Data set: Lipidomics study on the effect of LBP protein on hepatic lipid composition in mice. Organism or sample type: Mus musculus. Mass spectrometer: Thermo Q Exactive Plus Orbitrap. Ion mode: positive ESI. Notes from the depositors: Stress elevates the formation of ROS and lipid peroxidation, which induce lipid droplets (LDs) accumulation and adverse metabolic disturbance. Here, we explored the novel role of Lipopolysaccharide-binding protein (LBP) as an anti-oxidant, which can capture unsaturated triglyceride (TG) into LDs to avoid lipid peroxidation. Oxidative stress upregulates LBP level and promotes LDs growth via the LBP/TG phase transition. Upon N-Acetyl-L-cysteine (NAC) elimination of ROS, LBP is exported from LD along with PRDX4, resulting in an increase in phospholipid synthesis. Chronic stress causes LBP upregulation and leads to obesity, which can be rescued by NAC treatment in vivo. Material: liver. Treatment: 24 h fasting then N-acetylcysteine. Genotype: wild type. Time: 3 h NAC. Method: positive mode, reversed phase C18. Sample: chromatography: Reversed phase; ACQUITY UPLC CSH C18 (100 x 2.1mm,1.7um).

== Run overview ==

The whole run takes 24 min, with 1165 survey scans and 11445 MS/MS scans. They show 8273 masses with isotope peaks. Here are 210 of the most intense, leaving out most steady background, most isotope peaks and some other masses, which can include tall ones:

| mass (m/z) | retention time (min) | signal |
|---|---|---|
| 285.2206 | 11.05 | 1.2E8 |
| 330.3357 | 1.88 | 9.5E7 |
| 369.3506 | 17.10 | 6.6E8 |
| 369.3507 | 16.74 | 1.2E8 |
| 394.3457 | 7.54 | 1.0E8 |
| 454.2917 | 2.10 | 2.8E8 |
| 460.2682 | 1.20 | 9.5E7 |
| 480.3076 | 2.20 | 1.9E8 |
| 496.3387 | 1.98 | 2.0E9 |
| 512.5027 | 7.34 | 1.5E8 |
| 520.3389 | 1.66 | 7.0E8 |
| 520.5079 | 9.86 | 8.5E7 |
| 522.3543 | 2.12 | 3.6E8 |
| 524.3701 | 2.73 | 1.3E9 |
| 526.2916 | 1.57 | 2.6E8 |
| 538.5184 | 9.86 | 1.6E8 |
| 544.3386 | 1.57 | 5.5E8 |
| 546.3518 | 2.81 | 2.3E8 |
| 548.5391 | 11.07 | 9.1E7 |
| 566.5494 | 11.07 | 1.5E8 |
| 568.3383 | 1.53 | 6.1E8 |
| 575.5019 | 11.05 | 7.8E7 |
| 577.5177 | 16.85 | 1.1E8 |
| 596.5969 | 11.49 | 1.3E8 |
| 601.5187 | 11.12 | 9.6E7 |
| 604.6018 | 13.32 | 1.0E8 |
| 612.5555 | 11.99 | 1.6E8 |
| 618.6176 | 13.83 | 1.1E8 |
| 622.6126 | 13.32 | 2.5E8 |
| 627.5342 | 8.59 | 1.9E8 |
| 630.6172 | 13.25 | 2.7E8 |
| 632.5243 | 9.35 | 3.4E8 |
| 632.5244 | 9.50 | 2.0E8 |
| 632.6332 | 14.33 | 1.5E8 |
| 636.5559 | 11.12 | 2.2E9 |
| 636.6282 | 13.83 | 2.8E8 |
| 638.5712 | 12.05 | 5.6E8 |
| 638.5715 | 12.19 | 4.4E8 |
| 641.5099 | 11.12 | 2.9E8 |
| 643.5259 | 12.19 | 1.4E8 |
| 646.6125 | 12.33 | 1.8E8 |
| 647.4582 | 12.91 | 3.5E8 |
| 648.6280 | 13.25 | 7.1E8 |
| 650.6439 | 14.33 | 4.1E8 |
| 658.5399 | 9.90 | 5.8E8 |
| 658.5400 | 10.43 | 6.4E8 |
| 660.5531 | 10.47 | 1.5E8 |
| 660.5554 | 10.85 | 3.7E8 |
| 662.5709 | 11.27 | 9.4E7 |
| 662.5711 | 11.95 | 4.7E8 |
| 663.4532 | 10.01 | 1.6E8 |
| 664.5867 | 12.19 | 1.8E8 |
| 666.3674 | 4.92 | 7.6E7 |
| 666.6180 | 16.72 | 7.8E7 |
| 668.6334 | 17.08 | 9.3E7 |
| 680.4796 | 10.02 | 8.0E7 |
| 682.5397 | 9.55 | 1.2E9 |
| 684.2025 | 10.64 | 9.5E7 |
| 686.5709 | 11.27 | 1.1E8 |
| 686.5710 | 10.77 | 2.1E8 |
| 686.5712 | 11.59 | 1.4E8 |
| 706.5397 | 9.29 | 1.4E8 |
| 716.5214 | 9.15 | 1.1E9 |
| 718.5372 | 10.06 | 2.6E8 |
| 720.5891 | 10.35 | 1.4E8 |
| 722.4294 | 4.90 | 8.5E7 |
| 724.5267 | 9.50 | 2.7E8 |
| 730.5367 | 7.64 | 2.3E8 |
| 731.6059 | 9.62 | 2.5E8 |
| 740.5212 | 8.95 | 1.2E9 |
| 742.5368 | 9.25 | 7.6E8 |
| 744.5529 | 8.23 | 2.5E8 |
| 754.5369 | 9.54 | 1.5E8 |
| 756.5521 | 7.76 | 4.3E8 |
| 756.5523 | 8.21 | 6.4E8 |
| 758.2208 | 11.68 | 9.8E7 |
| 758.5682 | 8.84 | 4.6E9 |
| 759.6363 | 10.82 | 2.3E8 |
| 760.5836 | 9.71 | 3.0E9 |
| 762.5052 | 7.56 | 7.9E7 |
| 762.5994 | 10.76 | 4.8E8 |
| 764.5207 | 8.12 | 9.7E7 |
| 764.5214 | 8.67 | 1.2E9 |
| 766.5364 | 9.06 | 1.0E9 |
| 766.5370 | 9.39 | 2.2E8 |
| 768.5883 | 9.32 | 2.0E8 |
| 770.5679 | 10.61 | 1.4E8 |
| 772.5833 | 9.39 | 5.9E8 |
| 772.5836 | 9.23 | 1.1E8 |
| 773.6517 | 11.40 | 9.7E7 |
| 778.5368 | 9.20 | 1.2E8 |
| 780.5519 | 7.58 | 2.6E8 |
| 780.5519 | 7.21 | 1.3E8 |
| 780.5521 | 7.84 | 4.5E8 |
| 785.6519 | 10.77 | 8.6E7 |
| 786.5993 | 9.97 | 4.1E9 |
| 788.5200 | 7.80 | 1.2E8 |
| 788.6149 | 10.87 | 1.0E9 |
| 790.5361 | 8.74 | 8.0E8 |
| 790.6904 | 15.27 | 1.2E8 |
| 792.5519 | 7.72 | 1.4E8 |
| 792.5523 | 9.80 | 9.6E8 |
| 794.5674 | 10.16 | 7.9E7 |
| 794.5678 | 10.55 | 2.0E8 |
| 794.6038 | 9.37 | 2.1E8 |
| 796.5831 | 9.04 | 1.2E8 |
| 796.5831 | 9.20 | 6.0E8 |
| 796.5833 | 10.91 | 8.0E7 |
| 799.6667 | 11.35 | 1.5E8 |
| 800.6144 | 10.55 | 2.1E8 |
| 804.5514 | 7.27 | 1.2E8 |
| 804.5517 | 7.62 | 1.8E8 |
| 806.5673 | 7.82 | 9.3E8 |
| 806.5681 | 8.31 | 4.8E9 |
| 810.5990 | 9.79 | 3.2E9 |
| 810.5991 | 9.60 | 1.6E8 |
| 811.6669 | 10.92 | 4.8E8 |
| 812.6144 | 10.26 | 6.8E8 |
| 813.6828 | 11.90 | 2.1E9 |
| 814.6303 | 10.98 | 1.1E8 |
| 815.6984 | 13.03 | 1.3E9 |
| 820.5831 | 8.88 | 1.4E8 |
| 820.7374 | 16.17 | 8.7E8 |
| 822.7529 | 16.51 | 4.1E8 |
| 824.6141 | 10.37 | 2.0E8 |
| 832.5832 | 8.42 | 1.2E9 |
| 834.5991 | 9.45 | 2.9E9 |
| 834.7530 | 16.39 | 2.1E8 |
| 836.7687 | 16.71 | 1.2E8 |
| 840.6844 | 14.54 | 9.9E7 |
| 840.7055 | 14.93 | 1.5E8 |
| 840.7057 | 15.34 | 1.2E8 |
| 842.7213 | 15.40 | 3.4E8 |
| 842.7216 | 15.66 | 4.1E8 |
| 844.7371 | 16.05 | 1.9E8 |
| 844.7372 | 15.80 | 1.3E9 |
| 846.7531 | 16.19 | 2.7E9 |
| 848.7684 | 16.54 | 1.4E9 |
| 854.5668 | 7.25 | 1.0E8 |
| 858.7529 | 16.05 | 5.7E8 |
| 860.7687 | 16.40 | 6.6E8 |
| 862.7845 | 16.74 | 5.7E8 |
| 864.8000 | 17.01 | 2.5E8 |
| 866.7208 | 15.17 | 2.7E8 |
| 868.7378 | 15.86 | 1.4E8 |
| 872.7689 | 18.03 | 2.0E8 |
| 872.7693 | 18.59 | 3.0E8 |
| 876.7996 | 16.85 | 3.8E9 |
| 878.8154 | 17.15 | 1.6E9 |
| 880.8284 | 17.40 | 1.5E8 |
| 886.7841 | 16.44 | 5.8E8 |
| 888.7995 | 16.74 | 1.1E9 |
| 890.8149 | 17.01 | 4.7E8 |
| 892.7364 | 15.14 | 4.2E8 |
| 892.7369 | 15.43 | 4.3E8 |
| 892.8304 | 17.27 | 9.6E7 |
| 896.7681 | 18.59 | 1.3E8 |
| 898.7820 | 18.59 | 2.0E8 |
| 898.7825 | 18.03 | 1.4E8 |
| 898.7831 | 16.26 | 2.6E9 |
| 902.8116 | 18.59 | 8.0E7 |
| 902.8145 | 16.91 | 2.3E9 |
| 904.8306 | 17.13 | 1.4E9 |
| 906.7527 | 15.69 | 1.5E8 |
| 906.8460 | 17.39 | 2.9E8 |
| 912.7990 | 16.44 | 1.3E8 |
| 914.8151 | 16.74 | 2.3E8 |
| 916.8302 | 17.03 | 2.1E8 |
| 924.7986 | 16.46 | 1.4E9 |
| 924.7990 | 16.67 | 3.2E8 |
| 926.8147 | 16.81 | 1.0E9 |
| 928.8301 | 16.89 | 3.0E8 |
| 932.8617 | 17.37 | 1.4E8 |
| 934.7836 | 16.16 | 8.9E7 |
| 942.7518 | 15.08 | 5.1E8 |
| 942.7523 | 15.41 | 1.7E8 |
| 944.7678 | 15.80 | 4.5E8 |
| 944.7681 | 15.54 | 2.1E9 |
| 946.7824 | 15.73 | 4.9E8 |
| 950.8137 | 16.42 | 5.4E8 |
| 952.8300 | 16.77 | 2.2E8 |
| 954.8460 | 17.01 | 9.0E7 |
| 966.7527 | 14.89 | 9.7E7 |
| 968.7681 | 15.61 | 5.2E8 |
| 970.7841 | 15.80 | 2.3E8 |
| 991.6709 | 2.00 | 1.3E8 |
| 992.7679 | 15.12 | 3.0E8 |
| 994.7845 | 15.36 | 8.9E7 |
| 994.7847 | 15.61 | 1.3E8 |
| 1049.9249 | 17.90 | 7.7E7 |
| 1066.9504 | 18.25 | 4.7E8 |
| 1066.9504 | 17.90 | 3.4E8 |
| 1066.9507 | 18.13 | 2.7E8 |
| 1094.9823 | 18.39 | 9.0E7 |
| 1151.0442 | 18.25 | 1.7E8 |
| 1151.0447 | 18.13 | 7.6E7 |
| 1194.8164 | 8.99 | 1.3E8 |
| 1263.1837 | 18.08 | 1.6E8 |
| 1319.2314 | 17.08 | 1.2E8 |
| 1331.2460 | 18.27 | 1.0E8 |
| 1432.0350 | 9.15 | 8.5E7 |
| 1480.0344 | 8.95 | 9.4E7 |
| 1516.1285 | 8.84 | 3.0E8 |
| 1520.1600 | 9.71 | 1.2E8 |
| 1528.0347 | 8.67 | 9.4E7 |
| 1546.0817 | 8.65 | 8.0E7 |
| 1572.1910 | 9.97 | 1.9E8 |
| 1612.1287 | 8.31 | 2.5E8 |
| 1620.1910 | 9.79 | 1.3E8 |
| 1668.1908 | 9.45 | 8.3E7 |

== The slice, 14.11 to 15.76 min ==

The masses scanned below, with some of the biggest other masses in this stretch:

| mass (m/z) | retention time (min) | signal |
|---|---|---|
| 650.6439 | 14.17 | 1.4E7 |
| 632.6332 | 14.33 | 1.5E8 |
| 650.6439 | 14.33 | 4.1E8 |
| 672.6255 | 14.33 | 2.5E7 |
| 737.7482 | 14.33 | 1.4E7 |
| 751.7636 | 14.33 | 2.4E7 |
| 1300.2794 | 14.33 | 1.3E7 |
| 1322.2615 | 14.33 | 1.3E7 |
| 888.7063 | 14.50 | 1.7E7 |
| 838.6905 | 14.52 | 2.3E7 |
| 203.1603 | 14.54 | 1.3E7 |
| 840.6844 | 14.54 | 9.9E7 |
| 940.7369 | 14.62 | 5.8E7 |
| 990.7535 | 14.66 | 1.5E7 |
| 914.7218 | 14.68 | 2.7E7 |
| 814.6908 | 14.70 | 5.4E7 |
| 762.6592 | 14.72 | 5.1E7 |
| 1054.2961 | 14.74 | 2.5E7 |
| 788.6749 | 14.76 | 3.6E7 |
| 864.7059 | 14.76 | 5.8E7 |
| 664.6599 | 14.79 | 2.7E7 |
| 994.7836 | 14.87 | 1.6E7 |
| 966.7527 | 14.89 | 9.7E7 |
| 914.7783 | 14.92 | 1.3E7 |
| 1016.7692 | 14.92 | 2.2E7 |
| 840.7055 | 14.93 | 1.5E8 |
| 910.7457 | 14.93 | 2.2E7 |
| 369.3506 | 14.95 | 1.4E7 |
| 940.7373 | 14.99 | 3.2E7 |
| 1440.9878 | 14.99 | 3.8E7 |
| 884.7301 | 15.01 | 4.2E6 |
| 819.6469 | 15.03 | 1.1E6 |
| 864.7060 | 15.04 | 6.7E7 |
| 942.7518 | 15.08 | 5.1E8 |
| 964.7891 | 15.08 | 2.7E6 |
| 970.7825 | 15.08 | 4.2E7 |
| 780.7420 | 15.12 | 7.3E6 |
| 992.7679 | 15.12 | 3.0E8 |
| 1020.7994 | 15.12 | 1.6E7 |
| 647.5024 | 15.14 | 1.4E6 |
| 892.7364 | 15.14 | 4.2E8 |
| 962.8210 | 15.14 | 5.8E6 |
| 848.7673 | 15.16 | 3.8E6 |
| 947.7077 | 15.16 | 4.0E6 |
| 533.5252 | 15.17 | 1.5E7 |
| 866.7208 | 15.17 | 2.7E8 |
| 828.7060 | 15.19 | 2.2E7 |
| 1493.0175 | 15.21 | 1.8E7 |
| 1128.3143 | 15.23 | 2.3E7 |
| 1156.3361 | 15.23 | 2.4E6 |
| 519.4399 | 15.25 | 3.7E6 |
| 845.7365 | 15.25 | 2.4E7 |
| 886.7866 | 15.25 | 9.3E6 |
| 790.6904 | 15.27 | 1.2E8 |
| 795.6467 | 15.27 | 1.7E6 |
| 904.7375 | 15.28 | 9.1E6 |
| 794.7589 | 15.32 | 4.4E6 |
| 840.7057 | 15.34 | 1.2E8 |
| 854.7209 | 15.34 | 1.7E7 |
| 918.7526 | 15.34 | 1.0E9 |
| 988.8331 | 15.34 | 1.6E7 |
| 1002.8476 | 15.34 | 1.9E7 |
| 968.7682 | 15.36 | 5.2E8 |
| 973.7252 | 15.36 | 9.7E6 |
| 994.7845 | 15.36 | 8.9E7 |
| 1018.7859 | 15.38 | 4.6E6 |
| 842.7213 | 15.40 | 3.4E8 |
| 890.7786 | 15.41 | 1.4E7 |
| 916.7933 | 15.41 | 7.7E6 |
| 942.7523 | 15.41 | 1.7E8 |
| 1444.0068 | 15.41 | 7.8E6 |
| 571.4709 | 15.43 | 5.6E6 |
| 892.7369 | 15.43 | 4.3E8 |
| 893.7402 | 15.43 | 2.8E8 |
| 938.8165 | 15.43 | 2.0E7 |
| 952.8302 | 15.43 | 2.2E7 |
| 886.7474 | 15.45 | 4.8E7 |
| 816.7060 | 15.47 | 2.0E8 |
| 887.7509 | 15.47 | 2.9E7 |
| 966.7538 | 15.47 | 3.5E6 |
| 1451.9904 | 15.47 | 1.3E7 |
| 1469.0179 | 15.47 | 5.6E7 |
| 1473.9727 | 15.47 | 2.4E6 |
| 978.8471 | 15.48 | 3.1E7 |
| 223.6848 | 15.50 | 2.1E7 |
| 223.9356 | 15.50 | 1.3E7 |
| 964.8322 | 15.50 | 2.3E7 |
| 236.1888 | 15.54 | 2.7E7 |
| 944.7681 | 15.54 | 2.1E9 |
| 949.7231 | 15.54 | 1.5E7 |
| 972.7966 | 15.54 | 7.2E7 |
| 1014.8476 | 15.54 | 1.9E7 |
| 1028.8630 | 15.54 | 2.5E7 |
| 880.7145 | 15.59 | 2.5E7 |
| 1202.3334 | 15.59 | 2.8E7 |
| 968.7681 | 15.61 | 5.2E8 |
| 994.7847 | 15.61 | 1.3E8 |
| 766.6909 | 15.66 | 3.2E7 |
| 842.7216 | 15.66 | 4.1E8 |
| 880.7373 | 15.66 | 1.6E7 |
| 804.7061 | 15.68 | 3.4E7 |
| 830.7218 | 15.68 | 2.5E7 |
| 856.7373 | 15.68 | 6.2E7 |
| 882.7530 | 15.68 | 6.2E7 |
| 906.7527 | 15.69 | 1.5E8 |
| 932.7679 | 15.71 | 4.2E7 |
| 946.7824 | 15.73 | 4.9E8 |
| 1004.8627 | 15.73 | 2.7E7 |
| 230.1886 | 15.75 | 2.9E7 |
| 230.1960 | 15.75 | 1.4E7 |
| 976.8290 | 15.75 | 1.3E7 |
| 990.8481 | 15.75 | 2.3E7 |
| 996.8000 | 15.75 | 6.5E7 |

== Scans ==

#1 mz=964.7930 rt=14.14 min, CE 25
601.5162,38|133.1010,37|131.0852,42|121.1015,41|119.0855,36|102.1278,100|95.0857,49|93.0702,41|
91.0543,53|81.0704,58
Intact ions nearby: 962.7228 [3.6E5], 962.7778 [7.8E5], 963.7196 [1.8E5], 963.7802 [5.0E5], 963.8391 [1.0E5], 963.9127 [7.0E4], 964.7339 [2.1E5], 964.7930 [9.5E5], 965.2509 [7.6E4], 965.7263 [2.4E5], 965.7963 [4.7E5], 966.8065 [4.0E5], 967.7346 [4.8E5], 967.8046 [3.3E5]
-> Ion formula probably C59H107NNaO7+. This ion alone may not settle the call.
Assigned peaks: 81.0704 C6H9+; 91.0543 C7H7+; 93.0702 C7H9+; 95.0857 C7H11+; 102.1278 C6H16N+; 119.0855 C9H11+; 121.1015 C9H13+; 131.0852 C10H11+; 133.1010 C10H13+; 601.5162 C37H70NaO4+

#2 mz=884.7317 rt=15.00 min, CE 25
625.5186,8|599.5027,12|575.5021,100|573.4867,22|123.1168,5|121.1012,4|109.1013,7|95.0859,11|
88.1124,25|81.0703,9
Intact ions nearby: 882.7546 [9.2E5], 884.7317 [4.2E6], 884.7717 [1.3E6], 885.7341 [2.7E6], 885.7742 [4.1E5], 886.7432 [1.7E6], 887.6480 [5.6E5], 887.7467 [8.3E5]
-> Ion formula C53H99NNaO7+; adduct and structure open. This ion alone may not settle the call.
Assigned peaks: 81.0703 C6H9+; 88.1124 C5H14N+; 95.0859 C7H11+; 109.1013 C8H13+; 121.1012 C9H13+; 123.1168 C9H15+; 625.5186 C39H70NaO4+

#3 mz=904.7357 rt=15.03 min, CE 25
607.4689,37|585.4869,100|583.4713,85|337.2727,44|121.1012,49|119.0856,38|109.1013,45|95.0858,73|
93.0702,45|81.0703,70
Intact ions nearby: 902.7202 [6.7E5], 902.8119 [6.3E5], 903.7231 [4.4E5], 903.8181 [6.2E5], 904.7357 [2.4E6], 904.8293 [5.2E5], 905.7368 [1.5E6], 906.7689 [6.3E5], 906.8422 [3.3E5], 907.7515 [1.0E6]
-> Ion formula probably C58H98NO6+. Likely class: Glycerolipids.
Assigned peaks: 81.0703 C6H9+; 93.0702 C7H9+; 95.0858 C7H11+; 109.1013 C8H13+; 119.0856 C9H11+; 121.1012 C9H13+; 583.4713 C38H63O4+; 585.4869 C38H65O4+

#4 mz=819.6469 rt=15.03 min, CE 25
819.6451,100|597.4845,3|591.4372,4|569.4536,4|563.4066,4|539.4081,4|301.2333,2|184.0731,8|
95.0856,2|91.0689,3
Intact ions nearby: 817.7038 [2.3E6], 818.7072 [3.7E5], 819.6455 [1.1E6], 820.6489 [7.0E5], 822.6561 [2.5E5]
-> By mass alone: 95.0856 C7H11+.

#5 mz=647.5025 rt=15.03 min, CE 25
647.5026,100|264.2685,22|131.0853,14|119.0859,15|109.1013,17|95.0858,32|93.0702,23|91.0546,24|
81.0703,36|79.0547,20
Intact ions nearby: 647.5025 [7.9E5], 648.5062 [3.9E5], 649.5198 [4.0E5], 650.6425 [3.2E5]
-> Ion C43H67O4+, likely [M+H-H2O]+ of C43H68O5; structure open. This scan alone may not settle the call.
Assigned peaks: 79.0547 C6H7+; 81.0703 C6H9+; 91.0546 C7H7+; 93.0702 C7H9+; 95.0858 C7H11+; 109.1013 C8H13+; 119.0859 C9H11+; 131.0853 C10H11+; 647.5026 precursor

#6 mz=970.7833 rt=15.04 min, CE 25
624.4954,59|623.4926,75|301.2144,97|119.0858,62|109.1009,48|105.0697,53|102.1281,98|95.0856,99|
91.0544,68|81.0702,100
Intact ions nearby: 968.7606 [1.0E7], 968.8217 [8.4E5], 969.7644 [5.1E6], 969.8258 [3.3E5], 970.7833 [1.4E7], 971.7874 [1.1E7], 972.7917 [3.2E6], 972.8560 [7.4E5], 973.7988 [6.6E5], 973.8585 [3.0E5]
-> Ion formula probably C63H104NO6+. Likely class: Glycerolipids.
Assigned peaks: 81.0702 C6H9+; 91.0544 C7H7+; 95.0856 C7H11+; 105.0697 C8H9+; 109.1009 C8H13+; 119.0858 C9H11+; 623.4926 C40H65NO4+•

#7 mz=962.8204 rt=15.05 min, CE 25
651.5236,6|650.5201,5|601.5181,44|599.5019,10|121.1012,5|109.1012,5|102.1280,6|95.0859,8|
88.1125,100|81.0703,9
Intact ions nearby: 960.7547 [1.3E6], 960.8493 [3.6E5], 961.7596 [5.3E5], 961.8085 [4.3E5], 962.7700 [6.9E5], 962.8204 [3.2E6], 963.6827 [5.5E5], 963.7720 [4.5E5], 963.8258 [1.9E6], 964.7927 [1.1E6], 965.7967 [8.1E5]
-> By mass alone: 109.1012 C8H13+, 102.1280 C6H16N+, 95.0859 C7H11+, 88.1125 C5H14N+, 81.0703 C6H9+.

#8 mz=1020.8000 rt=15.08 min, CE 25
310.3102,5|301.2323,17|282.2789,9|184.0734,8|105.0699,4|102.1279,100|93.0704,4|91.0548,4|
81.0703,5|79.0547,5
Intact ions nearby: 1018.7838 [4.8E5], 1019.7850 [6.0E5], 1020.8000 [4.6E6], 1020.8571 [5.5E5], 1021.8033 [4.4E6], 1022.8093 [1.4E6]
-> Ion formula probably C67H106NO6+. This scan alone may not settle the call.
Assigned peaks: 79.0547 C6H7+; 81.0703 C6H9+; 91.0548 C7H7+; 93.0704 C7H9+; 105.0699 C8H9+; 282.2789 C18H36NO+; 310.3102 C20H40NO+

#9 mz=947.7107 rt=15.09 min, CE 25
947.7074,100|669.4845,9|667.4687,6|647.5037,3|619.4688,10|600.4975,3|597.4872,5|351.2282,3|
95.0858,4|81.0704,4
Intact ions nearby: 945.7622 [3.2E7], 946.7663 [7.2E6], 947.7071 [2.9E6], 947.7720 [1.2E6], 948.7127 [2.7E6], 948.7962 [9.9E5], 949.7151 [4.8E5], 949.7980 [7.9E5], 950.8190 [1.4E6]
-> Ion formula probably C61H96NaO6+.
Assigned peaks: 81.0704 C6H9+; 95.0858 C7H11+; 619.4688 C39H64NaO4+; 667.4687 C43H64NaO4+; 669.4845 C43H66NaO4+; 947.7074 precursor

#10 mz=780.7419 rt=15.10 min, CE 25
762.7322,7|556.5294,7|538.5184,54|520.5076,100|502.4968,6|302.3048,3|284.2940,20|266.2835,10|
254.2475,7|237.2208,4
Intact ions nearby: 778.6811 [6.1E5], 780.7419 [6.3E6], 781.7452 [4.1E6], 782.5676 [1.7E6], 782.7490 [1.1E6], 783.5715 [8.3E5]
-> [M+H]+ of C49H97NO5; a weak lead is CCCCCCCCCCCCCCCC(O)C(CO)NC(=O)CC(CCCCCCCCCCCCC)OC(=O)CCCCCCCCCCCCCC or something close to it. Likely class: Fatty Acyls.
Structure candidates for C49H97NO5 [M+H]+, most likely first: CCCCCCCCCCCCCCCC(O)C(CO)NC(=O)CC(CCCCCCCCCCCCC)OC(=O)CCCCCCCCCCCCCC (39%); CCCCCCCCCCCCCCCC(O)C(CO)NC(=O)CCCCCCCCCCCCCCCOC(=O)CCCCCCCCCCCCCC (5%); none of these (56%)
Assigned peaks: 237.2208 C16H29O+; 254.2475 C16H32NO+; 520.5076 C34H66NO2+; 538.5184 C34H68NO3+; 556.5294 C34H70NO4+; 762.7322 C49H96NO4+

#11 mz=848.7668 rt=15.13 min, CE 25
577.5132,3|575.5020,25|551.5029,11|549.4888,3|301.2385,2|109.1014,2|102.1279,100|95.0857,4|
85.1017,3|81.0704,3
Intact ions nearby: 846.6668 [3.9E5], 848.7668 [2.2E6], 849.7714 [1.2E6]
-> Ion formula C53H102NO6+; adduct and structure open. Likely class: Glycerolipids.
Assigned peaks: 95.0857 C7H11+; 551.5029 C35H67O4+; 575.5020 C37H67O4+

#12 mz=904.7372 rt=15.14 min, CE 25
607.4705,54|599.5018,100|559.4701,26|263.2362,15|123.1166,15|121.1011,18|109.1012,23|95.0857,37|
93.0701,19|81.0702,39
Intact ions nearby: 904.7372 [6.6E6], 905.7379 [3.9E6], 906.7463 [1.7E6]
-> Ion formula probably C58H98NO6+.
Assigned peaks: 81.0702 C6H9+; 93.0701 C7H9+; 95.0857 C7H11+; 109.1012 C8H13+; 121.1011 C9H13+; 123.1166 C9H15+

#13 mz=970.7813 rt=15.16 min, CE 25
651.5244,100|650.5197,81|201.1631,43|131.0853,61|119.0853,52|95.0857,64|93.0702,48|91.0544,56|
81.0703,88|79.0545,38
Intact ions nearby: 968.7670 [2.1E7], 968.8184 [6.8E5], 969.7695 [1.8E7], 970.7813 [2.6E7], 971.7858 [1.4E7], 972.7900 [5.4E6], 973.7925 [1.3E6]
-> Ion formula C63H104NO6+; adduct and structure open. Likely class: Glycerolipids.
Assigned peaks: 79.0545 C6H7+; 81.0703 C6H9+; 91.0544 C7H7+; 93.0702 C7H9+; 95.0857 C7H11+; 119.0853 C9H11+; 131.0853 C10H11+; 651.5244 C42H69NO4+•

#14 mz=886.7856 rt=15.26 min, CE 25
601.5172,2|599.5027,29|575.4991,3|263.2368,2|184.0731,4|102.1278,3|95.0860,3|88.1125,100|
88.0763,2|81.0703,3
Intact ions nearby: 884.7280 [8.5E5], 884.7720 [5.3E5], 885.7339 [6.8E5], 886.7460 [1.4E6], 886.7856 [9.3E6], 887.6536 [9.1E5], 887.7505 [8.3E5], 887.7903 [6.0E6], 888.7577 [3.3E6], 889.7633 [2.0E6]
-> Ion formula C56H104NO6+; adduct and structure open. Likely class: Glycerolipids.
Assigned peaks: 599.5027 C39H67O4+

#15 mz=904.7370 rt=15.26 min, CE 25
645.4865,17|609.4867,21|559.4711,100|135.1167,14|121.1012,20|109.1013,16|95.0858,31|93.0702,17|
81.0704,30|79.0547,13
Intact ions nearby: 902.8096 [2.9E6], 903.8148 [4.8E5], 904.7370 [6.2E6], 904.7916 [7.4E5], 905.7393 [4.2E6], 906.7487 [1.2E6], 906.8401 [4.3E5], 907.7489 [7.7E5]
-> Level 3: TG 55:9 | C58H94O6 | [M+NH4]+.
Assigned peaks: 79.0547 C6H7+; 81.0704 C6H9+; 93.0702 C7H9+; 95.0858 C7H11+; 109.1013 C8H13+; 121.1012 C9H13+; 135.1167 C10H15+; 559.4711 C36H63O4+; 609.4867 C40H65O4+; 645.4865 C43H65O4+

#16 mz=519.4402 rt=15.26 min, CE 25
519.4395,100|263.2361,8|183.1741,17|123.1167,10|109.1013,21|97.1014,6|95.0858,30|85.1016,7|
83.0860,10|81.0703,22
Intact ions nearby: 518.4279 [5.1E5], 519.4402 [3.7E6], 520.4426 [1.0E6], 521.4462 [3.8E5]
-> Ion formula C33H59O4+; adduct and structure open. Likely class: Glycerolipids.
Assigned peaks: 81.0703 C6H9+; 83.0860 C6H11+; 85.1016 C6H13+; 95.0858 C7H11+; 97.1014 C7H13+; 109.1013 C8H13+; 123.1167 C9H15+; 183.1741 C12H23O+; 519.4395 precursor

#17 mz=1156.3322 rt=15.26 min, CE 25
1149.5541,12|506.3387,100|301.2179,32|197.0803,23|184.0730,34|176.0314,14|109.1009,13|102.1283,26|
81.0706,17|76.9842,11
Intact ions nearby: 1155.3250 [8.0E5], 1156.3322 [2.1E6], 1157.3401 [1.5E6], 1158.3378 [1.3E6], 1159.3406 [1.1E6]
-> By mass alone: 109.1009 C8H13+, 102.1283 C6H16N+, 81.0706 C6H9+.

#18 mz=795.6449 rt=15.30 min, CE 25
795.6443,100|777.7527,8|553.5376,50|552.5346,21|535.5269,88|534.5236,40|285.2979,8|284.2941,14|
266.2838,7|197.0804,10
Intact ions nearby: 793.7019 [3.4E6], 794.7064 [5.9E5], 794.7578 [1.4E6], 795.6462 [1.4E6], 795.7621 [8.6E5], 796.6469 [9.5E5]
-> Ion formula probably C49H88NaO6+.
Assigned peaks: 197.0804 C10H13O4+; 535.5269 C39H67+; 553.5376 C39H69O+; 795.6443 precursor

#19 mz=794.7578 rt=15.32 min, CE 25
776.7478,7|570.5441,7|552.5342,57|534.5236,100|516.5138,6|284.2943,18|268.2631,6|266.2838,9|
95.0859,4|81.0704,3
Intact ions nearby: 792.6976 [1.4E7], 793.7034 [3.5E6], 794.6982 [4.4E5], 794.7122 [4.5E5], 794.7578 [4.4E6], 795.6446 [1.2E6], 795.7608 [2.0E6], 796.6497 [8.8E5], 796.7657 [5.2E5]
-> Ion C50H100NO5+, likely [M+H]+ of C50H99NO5; structure open. Likely class: Fatty Acyls.
Assigned peaks: 95.0859 C7H11+; 266.2838 C18H36N+; 268.2631 C17H34NO+; 284.2943 C18H38NO+; 534.5236 C35H68NO2+; 552.5342 C35H70NO3+; 570.5441 C35H72NO4+; 776.7478 C50H98NO4+

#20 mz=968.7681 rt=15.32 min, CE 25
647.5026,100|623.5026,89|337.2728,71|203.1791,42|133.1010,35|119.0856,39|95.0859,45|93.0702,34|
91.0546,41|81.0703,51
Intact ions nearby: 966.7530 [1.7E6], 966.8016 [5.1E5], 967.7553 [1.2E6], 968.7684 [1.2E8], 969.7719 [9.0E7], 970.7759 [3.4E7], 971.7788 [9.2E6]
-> Level 3: TG 60:12 | C63H98O6 | [M+NH4]+.
Assigned peaks: 81.0703 C6H9+; 91.0546 C7H7+; 93.0702 C7H9+; 95.0859 C7H11+; 119.0856 C9H11+; 133.1010 C10H13+; 203.1791 C15H23+; 623.5026 C41H67O4+; 647.5026 C43H67O4+

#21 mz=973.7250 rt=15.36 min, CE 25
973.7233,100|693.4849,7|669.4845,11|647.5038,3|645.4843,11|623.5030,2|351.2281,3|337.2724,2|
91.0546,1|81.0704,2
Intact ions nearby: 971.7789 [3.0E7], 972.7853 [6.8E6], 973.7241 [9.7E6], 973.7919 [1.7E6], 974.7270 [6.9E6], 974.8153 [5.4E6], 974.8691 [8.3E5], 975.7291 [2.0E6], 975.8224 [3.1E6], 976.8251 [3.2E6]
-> Appears at about the same time as scan 20, and together they fit one molecule, C63H98O6, as [M+NH4]+ there and [M+Na]+ here. That would make the ion C63H98NaO6+.
Assigned peaks: 81.0704 C6H9+; 91.0546 C7H7+; 337.2724 C19H38NaO3+; 645.4843 C41H66NaO4+; 669.4845 C43H66NaO4+; 693.4849 C45H66NaO4+; 973.7233 precursor

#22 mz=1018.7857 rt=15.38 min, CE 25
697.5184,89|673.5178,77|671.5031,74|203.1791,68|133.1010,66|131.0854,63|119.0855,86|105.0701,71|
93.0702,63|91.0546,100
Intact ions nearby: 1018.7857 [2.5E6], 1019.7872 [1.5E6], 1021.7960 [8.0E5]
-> Ion C67H104NO6+, likely [M+NH4]+ of C67H100O6; structure open. Likely class: Glycerolipids.
Assigned peaks: 91.0546 C7H7+; 93.0702 C7H9+; 105.0701 C8H9+; 119.0855 C9H11+; 131.0854 C10H11+; 133.1010 C10H13+; 203.1791 C15H23+; 671.5031 C45H67O4+; 673.5178 C45H69O4+; 697.5184 C47H69O4+

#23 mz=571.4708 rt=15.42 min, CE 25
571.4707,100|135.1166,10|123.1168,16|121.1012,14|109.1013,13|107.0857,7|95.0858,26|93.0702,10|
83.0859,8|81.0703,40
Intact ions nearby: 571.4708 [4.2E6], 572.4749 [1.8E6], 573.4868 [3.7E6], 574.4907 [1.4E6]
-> Ion formula C37H63O4+; adduct and structure open. Likely class: Glycerolipids.
Assigned peaks: 81.0703 C6H9+; 83.0859 C6H11+; 93.0702 C7H9+; 95.0858 C7H11+; 107.0857 C8H11+; 109.1013 C8H13+; 121.1012 C9H13+; 123.1168 C9H15+; 135.1166 C10H15+; 571.4707 precursor

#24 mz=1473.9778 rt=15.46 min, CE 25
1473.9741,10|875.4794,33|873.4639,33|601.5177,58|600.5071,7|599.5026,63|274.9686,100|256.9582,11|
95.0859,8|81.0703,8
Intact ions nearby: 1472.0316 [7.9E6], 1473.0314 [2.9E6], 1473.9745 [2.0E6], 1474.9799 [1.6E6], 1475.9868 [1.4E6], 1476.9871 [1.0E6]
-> Probably CL 72:7, C81H144O17P2, as [M+Na]+. Some main peaks are unassigned, so the spectrum may be mixed.

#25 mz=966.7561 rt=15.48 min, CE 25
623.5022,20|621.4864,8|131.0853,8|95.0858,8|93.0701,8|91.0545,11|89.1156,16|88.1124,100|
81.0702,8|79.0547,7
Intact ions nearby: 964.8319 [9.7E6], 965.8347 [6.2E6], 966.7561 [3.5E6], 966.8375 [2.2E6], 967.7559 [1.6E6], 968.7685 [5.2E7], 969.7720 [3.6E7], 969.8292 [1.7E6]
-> Ion formula C63H100NO6+; adduct and structure open. Likely class: Glycerolipids.
Assigned peaks: 79.0547 C6H7+; 81.0702 C6H9+; 91.0545 C7H7+; 93.0701 C7H9+; 95.0858 C7H11+; 131.0853 C10H11+; 621.4864 C41H65O4+; 623.5022 C41H67O4+

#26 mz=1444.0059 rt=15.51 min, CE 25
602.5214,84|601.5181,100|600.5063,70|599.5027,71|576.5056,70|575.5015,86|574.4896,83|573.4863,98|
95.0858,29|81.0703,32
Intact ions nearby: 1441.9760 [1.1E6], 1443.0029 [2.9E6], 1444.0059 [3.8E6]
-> Ion formula C79H146NO17P2+; adduct and structure open. What was isolated is the M+1 isotope of that ion.

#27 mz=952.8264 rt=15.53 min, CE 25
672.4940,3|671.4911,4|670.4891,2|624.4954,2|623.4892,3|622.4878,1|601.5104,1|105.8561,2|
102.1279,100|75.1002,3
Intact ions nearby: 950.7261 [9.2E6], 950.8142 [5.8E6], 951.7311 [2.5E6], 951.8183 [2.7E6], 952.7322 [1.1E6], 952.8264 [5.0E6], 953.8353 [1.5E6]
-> Ion formula C61H110NO6+; adduct and structure open.

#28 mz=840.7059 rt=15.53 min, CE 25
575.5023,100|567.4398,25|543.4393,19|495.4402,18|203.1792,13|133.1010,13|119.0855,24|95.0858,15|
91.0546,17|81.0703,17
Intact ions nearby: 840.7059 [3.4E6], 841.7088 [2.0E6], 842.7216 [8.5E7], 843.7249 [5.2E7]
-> [M+NH4]+ of TG 50:6, C53H90O6 (rule-based lipid annotation).
Assigned peaks: 81.0703 C6H9+; 91.0546 C7H7+; 95.0858 C7H11+; 119.0855 C9H11+; 133.1010 C10H13+; 203.1792 C15H23+; 495.4402 C31H59O4+; 567.4398 C37H59O4+; 575.5023 C37H67O4+

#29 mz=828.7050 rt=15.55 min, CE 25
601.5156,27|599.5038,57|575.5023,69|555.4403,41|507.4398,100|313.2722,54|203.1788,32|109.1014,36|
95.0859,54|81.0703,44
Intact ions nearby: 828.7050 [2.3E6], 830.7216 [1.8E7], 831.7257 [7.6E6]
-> Level 3: TG 49:5 | C52H90O6 | [M+NH4]+.
Assigned peaks: 81.0703 C6H9+; 95.0859 C7H11+; 109.1014 C8H13+; 507.4398 C32H59O4+; 555.4403 C36H59O4+; 575.5023 C37H67O4+; 599.5038 C39H67O4+

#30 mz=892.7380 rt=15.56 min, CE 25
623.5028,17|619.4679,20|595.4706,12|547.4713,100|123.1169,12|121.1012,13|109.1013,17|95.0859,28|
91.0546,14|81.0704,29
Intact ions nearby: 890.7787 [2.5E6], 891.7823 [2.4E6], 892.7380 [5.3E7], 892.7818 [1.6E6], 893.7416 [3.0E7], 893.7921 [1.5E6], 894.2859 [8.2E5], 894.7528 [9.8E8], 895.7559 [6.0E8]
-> Level 3: TG 54:8 | C57H94O6 | [M+NH4]+. Sum composition; the individual chains are not resolved.
Assigned peaks: 81.0704 C6H9+; 91.0546 C7H7+; 95.0859 C7H11+; 109.1013 C8H13+; 121.1012 C9H13+; 123.1169 C9H15+; 547.4713 C35H63O4+; 595.4706 C39H63O4+; 623.5028 C41H67O4+

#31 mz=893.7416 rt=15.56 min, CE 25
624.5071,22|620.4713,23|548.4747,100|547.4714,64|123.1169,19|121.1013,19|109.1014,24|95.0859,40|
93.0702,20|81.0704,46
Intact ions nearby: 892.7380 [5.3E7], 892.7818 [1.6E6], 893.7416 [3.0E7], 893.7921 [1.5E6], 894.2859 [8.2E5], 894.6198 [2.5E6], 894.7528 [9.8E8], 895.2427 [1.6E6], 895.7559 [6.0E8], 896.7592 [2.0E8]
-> Ion formula C57H98NO6+; adduct and structure open. Likely class: Glycerolipids. What was isolated is the M+1 isotope of that ion.

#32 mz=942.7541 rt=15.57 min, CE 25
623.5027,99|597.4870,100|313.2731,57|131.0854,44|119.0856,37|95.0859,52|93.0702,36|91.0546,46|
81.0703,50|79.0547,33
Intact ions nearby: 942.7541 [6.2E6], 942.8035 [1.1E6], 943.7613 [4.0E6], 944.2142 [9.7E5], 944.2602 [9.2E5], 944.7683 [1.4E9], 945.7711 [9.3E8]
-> triacylglycerol; TG 58:11; C61H96O6; [M+NH4]+.
Assigned peaks: 79.0547 C6H7+; 81.0703 C6H9+; 91.0546 C7H7+; 93.0702 C7H9+; 95.0859 C7H11+; 119.0856 C9H11+; 131.0854 C10H11+; 313.2731 C19H37O3+; 597.4870 C39H65O4+; 623.5027 C41H67O4+

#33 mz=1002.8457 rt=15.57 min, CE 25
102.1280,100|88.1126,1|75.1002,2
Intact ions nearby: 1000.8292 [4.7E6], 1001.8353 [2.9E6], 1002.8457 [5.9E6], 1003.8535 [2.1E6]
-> Ion formula probably C65H112NO6+. Likely class: Glycerolipids.

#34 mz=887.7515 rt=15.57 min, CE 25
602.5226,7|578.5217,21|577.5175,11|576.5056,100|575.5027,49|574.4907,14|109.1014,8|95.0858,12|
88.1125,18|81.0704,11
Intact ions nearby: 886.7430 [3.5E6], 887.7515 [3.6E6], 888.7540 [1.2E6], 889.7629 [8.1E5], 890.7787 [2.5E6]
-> Ion formula probably C55H100NO7+. What was isolated is the M+1 isotope of that ion.

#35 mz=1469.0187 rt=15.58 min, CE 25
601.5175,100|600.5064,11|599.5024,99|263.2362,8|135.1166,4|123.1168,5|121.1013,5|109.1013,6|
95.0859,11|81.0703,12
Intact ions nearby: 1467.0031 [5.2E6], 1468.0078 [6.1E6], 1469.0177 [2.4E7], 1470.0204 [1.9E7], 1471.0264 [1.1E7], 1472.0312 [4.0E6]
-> Comes out with scan 24, and together they fit one molecule, C81H144O17P2, as [M+Na]+ there and [M+NH4]+ here. That would make the ion C81H148NO17P2+.

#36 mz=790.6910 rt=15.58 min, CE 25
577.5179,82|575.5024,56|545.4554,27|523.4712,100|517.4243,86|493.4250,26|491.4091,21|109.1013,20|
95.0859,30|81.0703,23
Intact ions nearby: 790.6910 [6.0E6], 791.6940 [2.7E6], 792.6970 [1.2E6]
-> triacylglycerol; TG 46:3; C49H88O6; [M+NH4]+. Sum composition; the individual chains are not resolved.
Assigned peaks: 81.0703 C6H9+; 95.0859 C7H11+; 109.1013 C8H13+; 491.4091 C31H55O4+; 493.4250 C31H57O4+; 517.4243 C33H57O4+; 523.4712 C33H63O4+; 545.4554 C35H61O4+; 575.5024 C37H67O4+; 577.5179 C37H69O4+

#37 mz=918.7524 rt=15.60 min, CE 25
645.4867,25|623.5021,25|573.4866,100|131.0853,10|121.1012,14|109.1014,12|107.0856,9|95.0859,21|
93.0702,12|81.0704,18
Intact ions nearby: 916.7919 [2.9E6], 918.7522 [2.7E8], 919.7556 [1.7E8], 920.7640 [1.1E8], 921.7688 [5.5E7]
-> triacylglycerol; TG 56:9; C59H96O6; [M+NH4]+.
Assigned peaks: 81.0704 C6H9+; 93.0702 C7H9+; 95.0859 C7H11+; 107.0856 C8H11+; 109.1014 C8H13+; 121.1012 C9H13+; 131.0853 C10H11+; 573.4866 C37H65O4+; 623.5021 C41H67O4+; 645.4867 C43H65O4+

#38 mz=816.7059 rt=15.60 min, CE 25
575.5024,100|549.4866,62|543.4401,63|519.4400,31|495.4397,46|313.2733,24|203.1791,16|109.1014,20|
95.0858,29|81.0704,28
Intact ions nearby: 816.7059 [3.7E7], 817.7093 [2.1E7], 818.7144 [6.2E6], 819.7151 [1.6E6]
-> Lipid: TG 48:4 (C51H90O6, [M+NH4]+).
Assigned peaks: 81.0704 C6H9+; 95.0858 C7H11+; 109.1014 C8H13+; 203.1791 C15H23+; 313.2733 C19H37O3+; 495.4397 C31H59O4+; 519.4400 C33H59O4+; 543.4401 C35H59O4+; 549.4866 C35H65O4+; 575.5024 C37H67O4+

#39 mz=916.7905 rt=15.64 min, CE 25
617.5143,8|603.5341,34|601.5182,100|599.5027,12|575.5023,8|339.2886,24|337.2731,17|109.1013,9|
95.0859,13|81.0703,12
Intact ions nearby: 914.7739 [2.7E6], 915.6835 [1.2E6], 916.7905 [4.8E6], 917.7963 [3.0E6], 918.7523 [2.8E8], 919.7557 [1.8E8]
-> Ion formula probably C57H106NO7+.
Assigned peaks: 81.0703 C6H9+; 95.0859 C7H11+; 109.1013 C8H13+; 337.2731 C21H37O3+; 339.2886 C21H39O3+; 575.5023 C37H67O4+; 599.5027 C39H67O4+; 601.5182 C39H69O4+; 603.5341 C39H71O4+; 617.5143 C39H69O5+

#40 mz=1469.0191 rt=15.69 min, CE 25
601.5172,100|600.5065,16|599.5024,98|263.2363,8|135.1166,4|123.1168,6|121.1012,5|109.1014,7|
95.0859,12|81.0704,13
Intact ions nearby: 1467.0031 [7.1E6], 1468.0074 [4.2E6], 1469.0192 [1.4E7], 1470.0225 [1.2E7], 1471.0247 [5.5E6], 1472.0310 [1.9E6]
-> This mass peaks at the same time as that of scan 24, and together they fit one molecule, C81H144O17P2, as [M+Na]+ there and [M+NH4]+ here. The ion is then C81H148NO17P2+.

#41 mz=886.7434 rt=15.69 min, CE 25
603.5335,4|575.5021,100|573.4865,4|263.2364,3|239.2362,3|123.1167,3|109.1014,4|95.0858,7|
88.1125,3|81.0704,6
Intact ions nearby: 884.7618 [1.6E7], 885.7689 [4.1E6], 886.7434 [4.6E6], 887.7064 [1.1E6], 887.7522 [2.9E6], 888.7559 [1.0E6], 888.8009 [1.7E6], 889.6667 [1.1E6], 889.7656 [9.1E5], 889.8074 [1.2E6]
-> Ion formula probably C55H100NO7+.
Assigned peaks: 81.0704 C6H9+; 95.0858 C7H11+; 573.4865 C37H65O4+; 575.5021 C37H67O4+

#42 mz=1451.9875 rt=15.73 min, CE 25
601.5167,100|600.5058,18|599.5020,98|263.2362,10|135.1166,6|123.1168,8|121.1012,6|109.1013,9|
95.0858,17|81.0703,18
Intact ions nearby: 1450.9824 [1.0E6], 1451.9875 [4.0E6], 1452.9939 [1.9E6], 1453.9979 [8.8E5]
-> This mass peaks at the same time as that of scan 24, and together they fit one molecule, C81H144O17P2, as [M+Na]+ there and [M+H]+ here. So this ion is probably C81H145O17P2+.

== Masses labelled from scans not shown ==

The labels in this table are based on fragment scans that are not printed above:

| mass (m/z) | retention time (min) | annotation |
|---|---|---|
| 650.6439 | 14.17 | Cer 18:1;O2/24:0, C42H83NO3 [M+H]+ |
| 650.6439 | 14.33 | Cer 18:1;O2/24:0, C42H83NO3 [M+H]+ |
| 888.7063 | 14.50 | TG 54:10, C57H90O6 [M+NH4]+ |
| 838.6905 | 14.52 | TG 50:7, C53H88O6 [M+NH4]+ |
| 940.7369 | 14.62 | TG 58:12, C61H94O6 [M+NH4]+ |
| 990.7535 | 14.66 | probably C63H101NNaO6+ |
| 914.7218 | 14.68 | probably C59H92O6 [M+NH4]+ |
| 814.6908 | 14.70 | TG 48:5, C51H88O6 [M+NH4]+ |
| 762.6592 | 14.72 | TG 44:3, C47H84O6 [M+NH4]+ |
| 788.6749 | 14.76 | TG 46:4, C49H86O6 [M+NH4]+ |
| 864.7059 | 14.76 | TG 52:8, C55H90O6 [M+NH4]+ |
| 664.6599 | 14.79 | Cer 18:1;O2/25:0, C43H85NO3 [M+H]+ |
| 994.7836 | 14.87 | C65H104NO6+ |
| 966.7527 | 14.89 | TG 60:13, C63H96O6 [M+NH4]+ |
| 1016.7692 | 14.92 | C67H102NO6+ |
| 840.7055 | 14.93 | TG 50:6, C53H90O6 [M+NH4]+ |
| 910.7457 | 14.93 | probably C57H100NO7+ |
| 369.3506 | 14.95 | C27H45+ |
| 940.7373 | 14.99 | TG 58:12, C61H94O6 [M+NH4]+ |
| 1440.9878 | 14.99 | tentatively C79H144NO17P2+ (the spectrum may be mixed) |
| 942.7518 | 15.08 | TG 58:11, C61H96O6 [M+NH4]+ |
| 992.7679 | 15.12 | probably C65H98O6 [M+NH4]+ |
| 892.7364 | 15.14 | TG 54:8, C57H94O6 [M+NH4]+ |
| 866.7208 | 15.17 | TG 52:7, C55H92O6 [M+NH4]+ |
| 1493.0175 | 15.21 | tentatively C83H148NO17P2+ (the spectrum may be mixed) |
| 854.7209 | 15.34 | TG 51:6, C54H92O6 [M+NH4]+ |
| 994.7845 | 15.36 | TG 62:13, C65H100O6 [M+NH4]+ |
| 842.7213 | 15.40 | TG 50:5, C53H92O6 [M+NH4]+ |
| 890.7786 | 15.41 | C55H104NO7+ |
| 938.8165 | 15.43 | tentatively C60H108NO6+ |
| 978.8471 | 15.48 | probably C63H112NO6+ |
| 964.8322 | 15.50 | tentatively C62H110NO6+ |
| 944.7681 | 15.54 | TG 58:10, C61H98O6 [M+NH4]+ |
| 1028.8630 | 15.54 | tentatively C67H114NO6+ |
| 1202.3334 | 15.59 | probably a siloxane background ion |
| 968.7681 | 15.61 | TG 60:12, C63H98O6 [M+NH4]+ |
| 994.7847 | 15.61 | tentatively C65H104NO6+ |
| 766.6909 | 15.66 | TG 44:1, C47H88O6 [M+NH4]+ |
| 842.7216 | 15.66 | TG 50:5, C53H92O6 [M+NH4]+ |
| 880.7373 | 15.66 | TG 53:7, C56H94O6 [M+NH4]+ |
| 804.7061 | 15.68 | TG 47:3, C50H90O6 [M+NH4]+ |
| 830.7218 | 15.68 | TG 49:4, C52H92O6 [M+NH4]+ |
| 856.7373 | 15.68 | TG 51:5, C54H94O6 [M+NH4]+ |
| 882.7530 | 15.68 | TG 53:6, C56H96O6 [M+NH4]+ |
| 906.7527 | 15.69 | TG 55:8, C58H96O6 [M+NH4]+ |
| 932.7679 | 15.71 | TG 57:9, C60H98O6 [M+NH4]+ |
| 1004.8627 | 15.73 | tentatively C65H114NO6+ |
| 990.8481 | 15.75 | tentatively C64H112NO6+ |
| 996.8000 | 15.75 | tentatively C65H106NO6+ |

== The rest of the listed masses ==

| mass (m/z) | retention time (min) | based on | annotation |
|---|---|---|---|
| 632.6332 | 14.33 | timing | probably [M+H-H2O]+ of the molecule that gives 650.6439 (Cer 18:1;O2/24:0) |
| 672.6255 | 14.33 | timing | probably [M+Na]+ of the molecule that gives 650.6439 (Cer 18:1;O2/24:0) |
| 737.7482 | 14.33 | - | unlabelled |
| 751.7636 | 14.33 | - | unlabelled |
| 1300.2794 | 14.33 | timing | probably [2M+H]+ of the molecule that gives 650.6439 (Cer 18:1;O2/24:0) |
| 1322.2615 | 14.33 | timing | probably [2M+Na]+ of the molecule that gives 650.6439 (Cer 18:1;O2/24:0) |
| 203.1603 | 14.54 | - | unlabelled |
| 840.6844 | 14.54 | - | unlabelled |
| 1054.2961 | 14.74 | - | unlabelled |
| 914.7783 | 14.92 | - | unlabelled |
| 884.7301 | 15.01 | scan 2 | probably C53H99NNaO7+ |
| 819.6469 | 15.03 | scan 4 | unlabelled |
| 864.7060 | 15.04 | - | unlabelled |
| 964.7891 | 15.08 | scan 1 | tentatively C59H107NNaO7+ |
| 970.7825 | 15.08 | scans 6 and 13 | tentatively C63H104NO6+ |
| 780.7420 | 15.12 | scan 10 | tentatively CCCCCCCCCCCCCCCC(O)C(CO)NC(=O)CC(CCCCCCCCCCCCC)OC(=O)CCCCCCCCCCCCCC or an isomer, C49H97NO5 [M+H]+ |
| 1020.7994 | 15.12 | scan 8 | tentatively C67H106NO6+ |
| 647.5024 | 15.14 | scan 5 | probably C43H68O5 [M+H-H2O]+ |
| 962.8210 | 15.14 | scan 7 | unlabelled |
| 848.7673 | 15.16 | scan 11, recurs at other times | C53H102NO6+ (perhaps background, or a peak's tail) |
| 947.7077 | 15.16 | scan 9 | tentatively C61H96NaO6+ |
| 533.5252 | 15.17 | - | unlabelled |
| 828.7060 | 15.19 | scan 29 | TG 49:5, C52H90O6 [M+NH4]+ |
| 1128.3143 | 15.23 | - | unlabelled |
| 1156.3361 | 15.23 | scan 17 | unlabelled |
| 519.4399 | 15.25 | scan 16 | C33H59O4+ |
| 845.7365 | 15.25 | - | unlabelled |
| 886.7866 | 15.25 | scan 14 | C56H104NO6+ |
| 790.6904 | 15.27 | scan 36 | TG 46:3, C49H88O6 [M+NH4]+ |
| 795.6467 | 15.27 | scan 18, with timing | probably [M+Na]+ of the molecule that gives 790.6904 (TG 46:3) |
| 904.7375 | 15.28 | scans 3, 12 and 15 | TG 55:9, C58H94O6 [M+NH4]+ |
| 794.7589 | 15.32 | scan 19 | probably C50H99NO5 [M+H]+ |
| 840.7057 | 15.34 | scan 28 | TG 50:6, C53H90O6 [M+NH4]+ |
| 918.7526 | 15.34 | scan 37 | TG 56:9, C59H96O6 [M+NH4]+ |
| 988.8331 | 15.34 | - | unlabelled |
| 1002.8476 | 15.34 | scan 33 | tentatively C65H112NO6+ |
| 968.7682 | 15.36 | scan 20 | TG 60:12, C63H98O6 [M+NH4]+ |
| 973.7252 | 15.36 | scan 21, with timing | probably [M+Na]+ of the molecule that gives 968.7682 (TG 60:12) |
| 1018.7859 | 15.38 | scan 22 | probably C67H100O6 [M+NH4]+ |
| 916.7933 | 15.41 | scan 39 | tentatively C57H106NO7+ |
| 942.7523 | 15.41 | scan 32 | TG 58:11, C61H96O6 [M+NH4]+ |
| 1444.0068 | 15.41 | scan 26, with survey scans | probably an isotope peak of 1443.0034 |
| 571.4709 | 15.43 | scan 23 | C37H63O4+ |
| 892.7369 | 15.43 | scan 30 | TG 54:8, C57H94O6 [M+NH4]+ |
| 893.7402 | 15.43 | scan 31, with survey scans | probably an isotope peak of 892.7369 |
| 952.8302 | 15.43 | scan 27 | C61H110NO6+ |
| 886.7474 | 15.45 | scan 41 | tentatively C55H100NO7+ |
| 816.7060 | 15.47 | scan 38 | TG 48:4, C51H90O6 [M+NH4]+ |
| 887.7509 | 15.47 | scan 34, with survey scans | probably an isotope peak of 886.7474 |
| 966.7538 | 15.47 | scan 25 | C63H100NO6+ |
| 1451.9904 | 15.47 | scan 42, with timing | probably [M+H]+ of the molecule that gives 1473.9727 (likely CL 72:7) |
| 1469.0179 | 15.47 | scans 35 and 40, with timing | probably [M+NH4]+ of the molecule that gives 1473.9727 (likely CL 72:7) |
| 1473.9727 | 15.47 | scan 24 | likely CL 72:7, C81H144O17P2 [M+Na]+ (the spectrum may be mixed) |
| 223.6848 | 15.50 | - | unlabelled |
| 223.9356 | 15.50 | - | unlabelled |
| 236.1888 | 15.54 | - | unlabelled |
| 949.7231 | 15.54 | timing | probably [M+Na]+ of the molecule that gives 944.7681 (TG 58:10) |
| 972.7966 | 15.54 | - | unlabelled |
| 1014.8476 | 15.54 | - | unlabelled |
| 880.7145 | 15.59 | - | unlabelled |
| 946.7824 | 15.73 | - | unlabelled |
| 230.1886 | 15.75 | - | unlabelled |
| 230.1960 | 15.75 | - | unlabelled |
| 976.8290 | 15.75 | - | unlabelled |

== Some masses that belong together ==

- At 14.33 min, 5 masses probably come from one molecule, Cer 18:1;O2/24:0 (C42H83NO3): 650.6439 [M+H]+, 672.6255 [M+Na]+, 632.6332 [M+H-H2O]+, 1300.2794 [2M+H]+ and 1322.2615 [2M+Na]+.
- At 15.27 min, 2 masses probably come from one molecule, TG 46:3 (C49H88O6): 790.6904 [M+NH4]+ and 795.6467 [M+Na]+.
- At 15.36 min, 2 masses probably come from one molecule, TG 60:12 (C63H98O6): 968.7682 [M+NH4]+ and 973.7252 [M+Na]+.
- At 15.47 min, 3 masses probably come from one molecule, likely CL 72:7 (C81H144O17P2): 1473.9727 [M+Na]+, 1451.9904 [M+H]+ and 1469.0179 [M+NH4]+.
- At 15.54 min, 2 masses probably come from one molecule, TG 58:10 (C61H98O6): 944.7681 [M+NH4]+ and 949.7231 [M+Na]+.